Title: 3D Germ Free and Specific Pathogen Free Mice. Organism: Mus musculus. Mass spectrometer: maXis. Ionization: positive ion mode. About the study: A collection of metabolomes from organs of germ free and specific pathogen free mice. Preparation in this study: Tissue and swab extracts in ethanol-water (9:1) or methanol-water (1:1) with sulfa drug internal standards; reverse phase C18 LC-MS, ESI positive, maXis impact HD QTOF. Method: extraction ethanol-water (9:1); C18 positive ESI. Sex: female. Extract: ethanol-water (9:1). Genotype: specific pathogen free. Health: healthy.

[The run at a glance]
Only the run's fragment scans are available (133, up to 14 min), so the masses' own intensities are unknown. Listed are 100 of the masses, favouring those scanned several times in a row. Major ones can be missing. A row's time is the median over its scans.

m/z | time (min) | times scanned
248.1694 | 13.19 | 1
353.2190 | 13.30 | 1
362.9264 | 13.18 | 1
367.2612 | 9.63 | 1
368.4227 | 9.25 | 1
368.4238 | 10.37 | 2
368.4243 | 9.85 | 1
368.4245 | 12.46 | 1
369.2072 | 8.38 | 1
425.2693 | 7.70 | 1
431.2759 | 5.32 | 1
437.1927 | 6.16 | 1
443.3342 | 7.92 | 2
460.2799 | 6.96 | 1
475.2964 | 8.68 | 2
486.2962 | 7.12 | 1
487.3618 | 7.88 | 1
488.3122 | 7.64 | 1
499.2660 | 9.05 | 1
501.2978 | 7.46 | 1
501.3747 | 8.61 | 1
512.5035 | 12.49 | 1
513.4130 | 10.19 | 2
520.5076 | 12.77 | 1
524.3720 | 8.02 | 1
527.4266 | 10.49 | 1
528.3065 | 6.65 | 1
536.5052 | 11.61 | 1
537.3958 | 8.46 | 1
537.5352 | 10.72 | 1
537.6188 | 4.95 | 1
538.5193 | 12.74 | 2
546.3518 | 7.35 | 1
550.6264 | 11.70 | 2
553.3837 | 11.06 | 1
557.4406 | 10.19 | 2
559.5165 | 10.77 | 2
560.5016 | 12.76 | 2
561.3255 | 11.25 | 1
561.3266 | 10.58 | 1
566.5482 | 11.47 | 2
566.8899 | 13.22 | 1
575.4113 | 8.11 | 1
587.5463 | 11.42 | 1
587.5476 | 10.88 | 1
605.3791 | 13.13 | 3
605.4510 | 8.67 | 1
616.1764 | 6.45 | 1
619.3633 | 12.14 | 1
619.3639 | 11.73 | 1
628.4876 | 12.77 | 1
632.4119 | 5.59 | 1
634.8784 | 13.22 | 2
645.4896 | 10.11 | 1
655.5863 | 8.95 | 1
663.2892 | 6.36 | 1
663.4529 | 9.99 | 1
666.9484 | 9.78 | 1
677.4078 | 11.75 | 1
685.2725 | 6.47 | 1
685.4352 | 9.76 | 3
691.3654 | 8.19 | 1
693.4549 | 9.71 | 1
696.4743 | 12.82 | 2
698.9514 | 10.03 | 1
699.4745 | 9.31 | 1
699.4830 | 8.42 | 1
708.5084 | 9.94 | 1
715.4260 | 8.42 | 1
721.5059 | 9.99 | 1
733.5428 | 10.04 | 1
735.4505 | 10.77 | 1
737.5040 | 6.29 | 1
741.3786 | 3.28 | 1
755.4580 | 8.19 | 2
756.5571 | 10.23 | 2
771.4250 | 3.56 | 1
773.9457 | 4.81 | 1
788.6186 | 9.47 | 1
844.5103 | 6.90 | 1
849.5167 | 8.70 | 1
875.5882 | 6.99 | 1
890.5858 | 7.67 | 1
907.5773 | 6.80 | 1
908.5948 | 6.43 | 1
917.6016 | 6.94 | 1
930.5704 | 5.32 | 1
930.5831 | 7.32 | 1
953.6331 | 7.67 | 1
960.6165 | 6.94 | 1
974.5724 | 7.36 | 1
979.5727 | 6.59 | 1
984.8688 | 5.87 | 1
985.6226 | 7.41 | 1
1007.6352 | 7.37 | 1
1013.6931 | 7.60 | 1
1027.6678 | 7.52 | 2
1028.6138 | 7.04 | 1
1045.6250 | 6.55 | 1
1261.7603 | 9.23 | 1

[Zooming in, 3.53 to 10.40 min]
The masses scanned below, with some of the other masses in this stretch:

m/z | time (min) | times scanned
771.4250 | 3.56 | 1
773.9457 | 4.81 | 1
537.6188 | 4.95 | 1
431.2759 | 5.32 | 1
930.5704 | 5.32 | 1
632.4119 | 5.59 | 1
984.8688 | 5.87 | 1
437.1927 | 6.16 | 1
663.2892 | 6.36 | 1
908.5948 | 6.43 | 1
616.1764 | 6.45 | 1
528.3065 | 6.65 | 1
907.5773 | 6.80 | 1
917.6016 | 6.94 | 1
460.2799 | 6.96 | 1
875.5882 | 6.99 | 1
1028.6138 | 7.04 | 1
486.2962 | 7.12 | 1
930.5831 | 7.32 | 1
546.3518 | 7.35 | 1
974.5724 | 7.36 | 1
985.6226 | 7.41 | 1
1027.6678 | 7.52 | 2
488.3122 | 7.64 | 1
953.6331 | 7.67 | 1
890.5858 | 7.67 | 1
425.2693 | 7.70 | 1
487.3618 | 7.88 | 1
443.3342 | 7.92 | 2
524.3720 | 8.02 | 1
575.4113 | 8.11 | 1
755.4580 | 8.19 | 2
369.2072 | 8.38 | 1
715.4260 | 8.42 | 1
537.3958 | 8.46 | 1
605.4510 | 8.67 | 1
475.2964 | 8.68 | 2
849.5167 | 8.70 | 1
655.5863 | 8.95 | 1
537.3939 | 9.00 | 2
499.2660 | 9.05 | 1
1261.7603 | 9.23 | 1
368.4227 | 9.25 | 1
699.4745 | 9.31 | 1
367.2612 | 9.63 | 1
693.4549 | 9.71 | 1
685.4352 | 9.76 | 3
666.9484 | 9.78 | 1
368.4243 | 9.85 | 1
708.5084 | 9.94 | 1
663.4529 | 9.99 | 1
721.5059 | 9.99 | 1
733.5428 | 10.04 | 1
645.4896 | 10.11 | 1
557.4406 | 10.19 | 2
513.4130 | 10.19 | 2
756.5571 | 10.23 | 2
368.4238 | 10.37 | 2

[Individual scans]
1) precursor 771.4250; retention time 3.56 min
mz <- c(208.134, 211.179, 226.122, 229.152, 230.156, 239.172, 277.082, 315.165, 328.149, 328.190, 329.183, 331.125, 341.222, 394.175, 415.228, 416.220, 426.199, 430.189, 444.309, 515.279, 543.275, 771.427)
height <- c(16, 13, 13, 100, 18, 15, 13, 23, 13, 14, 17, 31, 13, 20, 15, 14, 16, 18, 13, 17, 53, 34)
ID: Unassigned.

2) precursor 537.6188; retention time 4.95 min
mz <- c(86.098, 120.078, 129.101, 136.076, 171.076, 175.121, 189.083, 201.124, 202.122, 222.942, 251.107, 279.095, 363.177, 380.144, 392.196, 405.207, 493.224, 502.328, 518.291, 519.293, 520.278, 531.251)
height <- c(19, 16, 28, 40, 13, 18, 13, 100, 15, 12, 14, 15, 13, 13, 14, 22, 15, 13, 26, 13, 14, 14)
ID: Low-mass fragments fit 171.076 C7H11N2O3+, 136.076 C8H10NO+. Often a marker: 136.076 (tyrosine immonium); isomers are possible.

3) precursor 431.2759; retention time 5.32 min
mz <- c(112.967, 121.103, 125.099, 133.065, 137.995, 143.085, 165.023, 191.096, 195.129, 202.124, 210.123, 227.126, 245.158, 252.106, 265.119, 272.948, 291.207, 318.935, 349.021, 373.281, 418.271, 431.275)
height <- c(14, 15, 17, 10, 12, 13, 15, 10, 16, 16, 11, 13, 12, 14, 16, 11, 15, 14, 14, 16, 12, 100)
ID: Ion formula probably C24H40NaO5+. Some main peaks are unassigned, so the spectrum may be mixed.

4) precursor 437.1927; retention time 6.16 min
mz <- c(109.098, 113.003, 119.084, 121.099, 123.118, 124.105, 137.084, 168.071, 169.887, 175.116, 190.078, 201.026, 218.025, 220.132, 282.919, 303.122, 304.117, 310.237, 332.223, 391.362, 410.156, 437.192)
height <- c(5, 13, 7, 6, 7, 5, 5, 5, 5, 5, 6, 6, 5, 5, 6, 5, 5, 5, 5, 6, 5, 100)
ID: Ion formula probably C24H30NaO6+.

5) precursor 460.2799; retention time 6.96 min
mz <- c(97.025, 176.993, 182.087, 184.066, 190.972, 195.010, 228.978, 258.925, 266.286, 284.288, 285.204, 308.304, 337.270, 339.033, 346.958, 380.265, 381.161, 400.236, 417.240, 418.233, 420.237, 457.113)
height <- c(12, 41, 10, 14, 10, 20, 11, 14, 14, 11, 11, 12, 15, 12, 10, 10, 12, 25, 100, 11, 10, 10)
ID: A weak lead: LPE O-16:1, C21H44NO6P, [M+Na]+. (p = 0.64).
Peak assignments:
- m/z 418.233 C18H38NNaO6P+
- m/z 417.240 C19H39NaO6P+
- m/z 337.270 C19H38NaO3+
- m/z 190.972 C3H5NaO6P+
- m/z 176.993 C3H7NaO5P+
- m/z 97.025 C3H6NaO2+

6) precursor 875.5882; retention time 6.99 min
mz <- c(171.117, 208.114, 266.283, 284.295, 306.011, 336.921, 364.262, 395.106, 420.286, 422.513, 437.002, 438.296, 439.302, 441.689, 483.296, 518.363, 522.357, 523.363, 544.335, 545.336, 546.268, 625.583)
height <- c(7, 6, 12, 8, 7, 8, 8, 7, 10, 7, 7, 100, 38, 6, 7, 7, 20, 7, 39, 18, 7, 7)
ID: Comes out with scan 5, and together they fit one molecule, C21H44NO6P, as [M+Na]+ there and [2M+H]+ here. That would make the ion C42H89N2O12P2+.
Peak assignments:
- m/z 522.357 C26H53NO7P+
- m/z 518.363 C27H53NO6P+
- m/z 438.296 C21H45NO6P+
- m/z 420.286 C21H43NO5P+
- m/z 284.295 C18H38NO+
- m/z 266.283 C18H36N+

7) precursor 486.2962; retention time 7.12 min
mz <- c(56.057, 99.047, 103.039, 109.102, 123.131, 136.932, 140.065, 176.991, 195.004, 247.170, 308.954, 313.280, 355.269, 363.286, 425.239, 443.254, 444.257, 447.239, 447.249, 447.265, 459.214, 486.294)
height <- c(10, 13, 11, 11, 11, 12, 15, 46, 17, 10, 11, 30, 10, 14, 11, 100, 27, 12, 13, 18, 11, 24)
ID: Ion formula probably C23H46NNaO6P+.

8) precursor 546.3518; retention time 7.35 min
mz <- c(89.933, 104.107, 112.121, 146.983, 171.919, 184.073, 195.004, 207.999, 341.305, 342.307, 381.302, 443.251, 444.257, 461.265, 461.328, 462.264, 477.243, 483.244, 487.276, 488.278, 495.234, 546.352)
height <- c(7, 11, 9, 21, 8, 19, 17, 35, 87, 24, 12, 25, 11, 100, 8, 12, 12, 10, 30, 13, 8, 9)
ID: A weak lead: LPE 21:0, C26H54NO7P, [M+Na]+. (p = 0.58).
Peak assignments:
- m/z 546.352 C26H54NNaO7P+ (precursor)
- m/z 461.265 C21H43NaO7P+
- m/z 443.251 C21H41NaO6P+
- m/z 341.305 C21H41O3+
- m/z 207.999 C3H8NNaO6P+
- m/z 195.004 C3H9NaO6P+
- m/z 104.107 C5H14NO+

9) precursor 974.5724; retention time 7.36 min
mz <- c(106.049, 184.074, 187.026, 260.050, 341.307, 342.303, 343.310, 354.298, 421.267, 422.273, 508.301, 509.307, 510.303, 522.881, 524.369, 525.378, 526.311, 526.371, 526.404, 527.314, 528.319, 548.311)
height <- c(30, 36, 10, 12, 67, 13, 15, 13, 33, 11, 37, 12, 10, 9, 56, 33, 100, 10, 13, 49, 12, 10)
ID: Low-mass fragments fit 106.049 C3H8NO3+.

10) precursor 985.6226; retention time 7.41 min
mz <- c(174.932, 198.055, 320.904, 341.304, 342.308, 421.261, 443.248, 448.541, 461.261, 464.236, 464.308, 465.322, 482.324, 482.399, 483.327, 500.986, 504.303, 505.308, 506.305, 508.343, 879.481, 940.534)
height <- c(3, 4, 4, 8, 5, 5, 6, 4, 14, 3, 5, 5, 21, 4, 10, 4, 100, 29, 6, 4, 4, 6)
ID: Ion formula probably C46H96N2NaO14P2+. (p = 0.78)

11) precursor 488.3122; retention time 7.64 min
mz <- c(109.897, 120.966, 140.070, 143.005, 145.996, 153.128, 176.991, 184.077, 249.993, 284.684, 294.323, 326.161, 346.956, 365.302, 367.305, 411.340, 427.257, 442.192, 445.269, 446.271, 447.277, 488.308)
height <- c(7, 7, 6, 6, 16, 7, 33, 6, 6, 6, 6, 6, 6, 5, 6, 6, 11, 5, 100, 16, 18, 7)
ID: A weak lead: LPE O-18:1, C23H48NO6P, [M+Na]+. (p = 0.60).
Peak assignments:
- m/z 488.308 C23H48NNaO6P+ (precursor)
- m/z 445.269 C21H43NaO6P+
- m/z 427.257 C21H41NaO5P+
- m/z 365.302 C21H42NaO3+
- m/z 176.991 C3H7NaO5P+
- m/z 140.070 C7H10NO2+

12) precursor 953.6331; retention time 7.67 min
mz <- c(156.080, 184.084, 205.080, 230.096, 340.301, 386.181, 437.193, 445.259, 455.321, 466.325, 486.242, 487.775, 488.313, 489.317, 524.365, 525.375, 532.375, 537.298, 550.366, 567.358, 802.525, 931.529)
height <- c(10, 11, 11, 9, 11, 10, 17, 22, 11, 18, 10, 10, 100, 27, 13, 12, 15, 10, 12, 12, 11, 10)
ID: Elutes with scan 11, and together they fit one molecule, C23H48NO6P, as [M+Na]+ there and [2M+Na]+ here. So this ion is probably C46H96N2NaO12P2+.
Peak assignments:
- m/z 340.301 C24H38N+
- m/z 230.096 C17H12N+
- m/z 205.080 C5H14N2NaO5+
- m/z 184.084 C8H12N2O3+•

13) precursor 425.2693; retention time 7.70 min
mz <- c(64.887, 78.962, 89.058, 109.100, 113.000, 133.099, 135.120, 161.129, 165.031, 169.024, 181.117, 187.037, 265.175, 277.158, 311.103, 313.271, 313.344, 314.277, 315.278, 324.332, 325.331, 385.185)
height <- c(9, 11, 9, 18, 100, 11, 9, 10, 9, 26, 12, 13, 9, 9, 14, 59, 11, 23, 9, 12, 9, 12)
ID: Low-mass fragments fit 169.024 C6H5N2O4+.

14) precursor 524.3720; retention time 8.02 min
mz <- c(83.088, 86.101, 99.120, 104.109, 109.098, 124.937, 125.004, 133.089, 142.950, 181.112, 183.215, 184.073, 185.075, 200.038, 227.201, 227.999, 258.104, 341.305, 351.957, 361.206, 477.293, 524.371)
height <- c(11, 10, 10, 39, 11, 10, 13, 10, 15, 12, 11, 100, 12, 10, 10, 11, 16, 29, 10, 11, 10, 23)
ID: Composition C26H55NO7P+; not identified further.

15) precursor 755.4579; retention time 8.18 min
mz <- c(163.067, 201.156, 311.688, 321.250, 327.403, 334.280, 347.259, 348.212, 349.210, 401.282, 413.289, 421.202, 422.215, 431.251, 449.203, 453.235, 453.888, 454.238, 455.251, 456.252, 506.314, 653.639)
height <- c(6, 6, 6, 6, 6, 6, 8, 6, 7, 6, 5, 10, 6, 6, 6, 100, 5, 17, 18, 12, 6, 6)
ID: Ion formula probably C40H60N8NaO5+. (p = 0.58).
Peak assignments:
- m/z 348.212 C14H27N7NaO2+
- m/z 347.259 C22H35O3+
- m/z 334.280 C15H36N5O3+

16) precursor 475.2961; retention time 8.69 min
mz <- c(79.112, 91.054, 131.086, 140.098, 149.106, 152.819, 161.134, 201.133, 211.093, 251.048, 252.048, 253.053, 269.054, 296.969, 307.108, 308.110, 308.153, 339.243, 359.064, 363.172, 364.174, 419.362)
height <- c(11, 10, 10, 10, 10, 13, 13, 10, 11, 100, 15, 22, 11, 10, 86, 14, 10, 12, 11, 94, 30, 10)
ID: Ion C28H44O4P+, likely [M+H]+ of C28H43O4P; structure open. (p = 0.70). Likely class: Organic phosphoric acids and derivatives.
Possible structures for C28H43O4P [M+H]+ (probability):
- 0.22 CC(C)(C)CC(C)(C)c1ccc(OP(=O)(O)Oc2ccc(C(C)(C)CC(C)(C)C)cc2)cc1
- 0.14 bis(4-tert-butylphenyl) 2-ethylhexyl phosphate, CCCCC(CC)COP(=O)(Oc1ccc(C(C)(C)C)cc1)Oc1ccc(C(C)(C)C)cc1
- 0.07 bis(2,4-ditert-butylphenyl) hydrogen phosphate, CC(C)(C)c1ccc(OP(=O)(O)Oc2ccc(C(C)(C)C)cc2C(C)(C)C)c(C(C)(C)C)c1
- 0.06 2-hexyldecyl diphenyl phosphate, CCCCCCCCC(CCCCCC)COP(=O)(Oc1ccccc1)Oc1ccccc1
- 0.51 not listed
Peak assignments:
- m/z 363.172 C20H28O4P+
- m/z 308.153 C17H25O3P+•
- m/z 307.108 C16H20O4P+
- m/z 131.086 C10H11+
- m/z 91.054 C7H7+

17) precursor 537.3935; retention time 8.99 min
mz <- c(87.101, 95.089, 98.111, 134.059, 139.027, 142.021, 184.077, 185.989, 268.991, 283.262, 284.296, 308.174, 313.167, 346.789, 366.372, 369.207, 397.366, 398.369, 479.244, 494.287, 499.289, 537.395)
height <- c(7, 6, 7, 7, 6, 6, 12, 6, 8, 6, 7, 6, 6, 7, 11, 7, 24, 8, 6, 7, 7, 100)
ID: Ion formula probably C35H53O4+. A better scan would help confirm this.

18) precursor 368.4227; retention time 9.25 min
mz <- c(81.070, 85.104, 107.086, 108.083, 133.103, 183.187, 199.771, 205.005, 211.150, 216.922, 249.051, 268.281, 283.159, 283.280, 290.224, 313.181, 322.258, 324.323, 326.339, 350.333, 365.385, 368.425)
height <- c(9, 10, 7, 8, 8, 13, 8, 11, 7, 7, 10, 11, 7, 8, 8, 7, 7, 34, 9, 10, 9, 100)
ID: Ion formula probably C25H54N+. A better scan would help confirm this.

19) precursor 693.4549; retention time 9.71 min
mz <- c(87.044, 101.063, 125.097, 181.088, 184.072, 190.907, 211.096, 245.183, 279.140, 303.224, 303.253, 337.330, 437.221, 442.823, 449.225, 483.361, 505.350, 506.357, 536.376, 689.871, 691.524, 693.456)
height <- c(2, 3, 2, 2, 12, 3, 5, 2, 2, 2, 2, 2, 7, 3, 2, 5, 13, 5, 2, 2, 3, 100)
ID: Low-mass fragments fit 125.097 C8H13O+, 87.044 C4H7O2+.

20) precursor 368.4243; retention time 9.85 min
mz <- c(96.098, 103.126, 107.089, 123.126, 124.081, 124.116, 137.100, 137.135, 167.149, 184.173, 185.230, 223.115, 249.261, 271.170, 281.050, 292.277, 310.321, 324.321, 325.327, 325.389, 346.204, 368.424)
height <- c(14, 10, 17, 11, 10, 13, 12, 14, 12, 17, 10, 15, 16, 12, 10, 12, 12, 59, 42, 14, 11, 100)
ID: Ion formula probably C25H54N+. Some main peaks are unassigned, so the spectrum may be mixed.

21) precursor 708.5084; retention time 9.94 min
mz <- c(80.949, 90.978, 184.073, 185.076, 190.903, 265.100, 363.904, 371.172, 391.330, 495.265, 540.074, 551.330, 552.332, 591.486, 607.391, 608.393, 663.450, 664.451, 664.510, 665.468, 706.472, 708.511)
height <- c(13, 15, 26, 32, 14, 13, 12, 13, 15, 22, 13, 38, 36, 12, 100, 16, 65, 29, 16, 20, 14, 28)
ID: Ion formula probably C49H67NNaO+. A better scan would help confirm this.

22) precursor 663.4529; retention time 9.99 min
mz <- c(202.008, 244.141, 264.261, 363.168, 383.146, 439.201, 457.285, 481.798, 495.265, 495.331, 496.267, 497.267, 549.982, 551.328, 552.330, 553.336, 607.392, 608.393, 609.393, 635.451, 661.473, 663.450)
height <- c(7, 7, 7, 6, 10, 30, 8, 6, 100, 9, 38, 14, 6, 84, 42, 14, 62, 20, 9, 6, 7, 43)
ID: [M+H]+ of C42H63O4P, probably Tris(2,4-di-tert-butylphenyl)phosphate, CC(C)(C)c1ccc(OP(=O)(Oc2ccc(C(C)(C)C)cc2C(C)(C)C)Oc2ccc(C(C)(C)C)cc2C(C)(C)C)c(C(C)(C)C)c1. (p = 0.80). Likely class: Organic phosphoric acids and derivatives.
Possible structures for C42H63O4P [M+H]+ (probability):
- 0.80 Tris(2,4-di-tert-butylphenyl)phosphate, CC(C)(C)c1ccc(OP(=O)(Oc2ccc(C(C)(C)C)cc2C(C)(C)C)Oc2ccc(C(C)(C)C)cc2C(C)(C)C)c(C(C)(C)C)c1
- 0.20 not listed
Peak assignments:
- m/z 663.450 C42H64O4P+ (precursor)
- m/z 607.392 C38H56O4P+
- m/z 551.328 C34H48O4P+
- m/z 495.265 C30H40O4P+
- m/z 457.285 C28H42O3P+
- m/z 439.201 C26H32O4P+

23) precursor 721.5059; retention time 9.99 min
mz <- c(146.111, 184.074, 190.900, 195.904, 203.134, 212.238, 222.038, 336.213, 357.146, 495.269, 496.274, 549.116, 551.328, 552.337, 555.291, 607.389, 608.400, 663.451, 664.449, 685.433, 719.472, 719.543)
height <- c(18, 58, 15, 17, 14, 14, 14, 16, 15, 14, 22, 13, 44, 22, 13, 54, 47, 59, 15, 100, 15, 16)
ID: Ion formula probably C44H70N2O4P+. This ion alone may not settle the call.

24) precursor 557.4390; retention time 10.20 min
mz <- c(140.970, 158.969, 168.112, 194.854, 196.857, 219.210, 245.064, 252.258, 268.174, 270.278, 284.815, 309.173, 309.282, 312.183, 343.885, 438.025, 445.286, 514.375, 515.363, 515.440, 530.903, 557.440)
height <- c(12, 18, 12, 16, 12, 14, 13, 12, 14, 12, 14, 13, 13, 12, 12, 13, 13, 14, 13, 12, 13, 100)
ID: Ion formula probably C30H62NaO7+. This ion alone may not settle the call. Some main peaks are unassigned, so the spectrum may be mixed.

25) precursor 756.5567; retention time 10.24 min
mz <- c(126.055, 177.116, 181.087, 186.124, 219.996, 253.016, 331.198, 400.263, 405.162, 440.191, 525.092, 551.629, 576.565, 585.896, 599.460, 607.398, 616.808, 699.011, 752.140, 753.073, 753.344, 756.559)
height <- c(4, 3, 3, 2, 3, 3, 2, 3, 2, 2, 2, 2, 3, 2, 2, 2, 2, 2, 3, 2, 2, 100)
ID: Ion formula probably C42H79NO8P+. A better scan would help confirm this.

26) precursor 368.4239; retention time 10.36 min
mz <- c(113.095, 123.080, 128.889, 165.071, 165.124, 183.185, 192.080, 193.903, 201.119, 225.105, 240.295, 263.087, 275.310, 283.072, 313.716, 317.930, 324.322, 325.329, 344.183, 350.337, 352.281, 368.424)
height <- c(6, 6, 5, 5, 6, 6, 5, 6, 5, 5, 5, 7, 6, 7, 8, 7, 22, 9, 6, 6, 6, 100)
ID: Ion formula probably C25H54N+. A better scan would help confirm this.

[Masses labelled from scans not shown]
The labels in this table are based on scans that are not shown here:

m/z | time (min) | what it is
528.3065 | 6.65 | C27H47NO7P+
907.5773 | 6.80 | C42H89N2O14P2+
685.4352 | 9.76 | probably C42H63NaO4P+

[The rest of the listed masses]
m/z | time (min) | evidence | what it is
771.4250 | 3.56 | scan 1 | unlabelled
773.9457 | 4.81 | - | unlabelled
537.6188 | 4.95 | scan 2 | unlabelled
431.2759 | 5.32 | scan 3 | tentatively C24H40NaO5+ (the spectrum may be mixed)
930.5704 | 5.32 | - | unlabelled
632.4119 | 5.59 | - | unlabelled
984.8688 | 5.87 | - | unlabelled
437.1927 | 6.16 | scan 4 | tentatively C24H30NaO6+
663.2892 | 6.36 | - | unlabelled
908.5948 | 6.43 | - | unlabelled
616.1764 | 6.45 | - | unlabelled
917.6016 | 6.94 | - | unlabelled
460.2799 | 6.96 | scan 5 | tentatively LPE O-16:1, C21H44NO6P [M+Na]+
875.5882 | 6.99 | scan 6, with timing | probably [2M+H]+ of the molecule that gives 460.2799 (tentatively LPE O-16:1)
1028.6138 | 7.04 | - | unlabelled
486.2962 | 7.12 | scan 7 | tentatively C23H46NNaO6P+
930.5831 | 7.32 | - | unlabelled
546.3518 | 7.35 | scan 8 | tentatively LPE 21:0, C26H54NO7P [M+Na]+
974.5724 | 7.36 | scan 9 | unlabelled
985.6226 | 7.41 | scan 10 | tentatively C46H96N2NaO14P2+
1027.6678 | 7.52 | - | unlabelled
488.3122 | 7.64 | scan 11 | tentatively LPE O-18:1, C23H48NO6P [M+Na]+
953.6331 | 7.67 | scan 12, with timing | probably [2M+Na]+ of the molecule that gives 488.3122 (tentatively LPE O-18:1)
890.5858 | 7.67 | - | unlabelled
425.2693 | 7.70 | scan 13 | unlabelled
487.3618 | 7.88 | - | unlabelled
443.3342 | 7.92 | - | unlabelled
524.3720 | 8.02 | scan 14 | probably C26H55NO7P+
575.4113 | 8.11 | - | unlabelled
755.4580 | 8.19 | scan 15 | tentatively C40H60N8NaO5+
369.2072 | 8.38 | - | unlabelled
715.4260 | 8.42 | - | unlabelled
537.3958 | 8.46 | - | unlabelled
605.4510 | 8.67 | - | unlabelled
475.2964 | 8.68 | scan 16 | probably C28H43O4P [M+H]+
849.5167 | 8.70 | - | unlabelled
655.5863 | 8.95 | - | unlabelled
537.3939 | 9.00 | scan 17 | tentatively C35H53O4+
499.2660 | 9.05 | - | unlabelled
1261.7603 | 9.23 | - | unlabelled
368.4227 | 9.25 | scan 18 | tentatively C25H54N+
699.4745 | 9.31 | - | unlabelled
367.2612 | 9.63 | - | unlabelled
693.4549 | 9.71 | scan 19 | unlabelled
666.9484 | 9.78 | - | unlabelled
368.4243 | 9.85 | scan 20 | tentatively C25H54N+ (the spectrum may be mixed)
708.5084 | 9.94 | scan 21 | tentatively C49H67NNaO+
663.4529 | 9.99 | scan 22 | likely Tris(2,4-di-tert-butylphenyl)phosphate, C42H63O4P [M+H]+, usually a lab contaminant
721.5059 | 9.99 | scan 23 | tentatively C44H70N2O4P+
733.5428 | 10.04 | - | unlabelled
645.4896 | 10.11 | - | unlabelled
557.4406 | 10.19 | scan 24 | tentatively C30H62NaO7+ (the spectrum may be mixed)
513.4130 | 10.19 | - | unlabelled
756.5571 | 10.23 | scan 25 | tentatively C42H79NO8P+
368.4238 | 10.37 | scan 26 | tentatively C25H54N+

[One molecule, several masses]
- At 6.96 min, 2 masses probably come from one molecule, tentatively LPE O-16:1 (C21H44NO6P): 460.2799 [M+Na]+ and 875.5882 [2M+H]+.
- At 7.64 min, 2 masses probably come from one molecule, tentatively LPE O-18:1 (C23H48NO6P): 488.3122 [M+Na]+ and 953.6331 [2M+Na]+.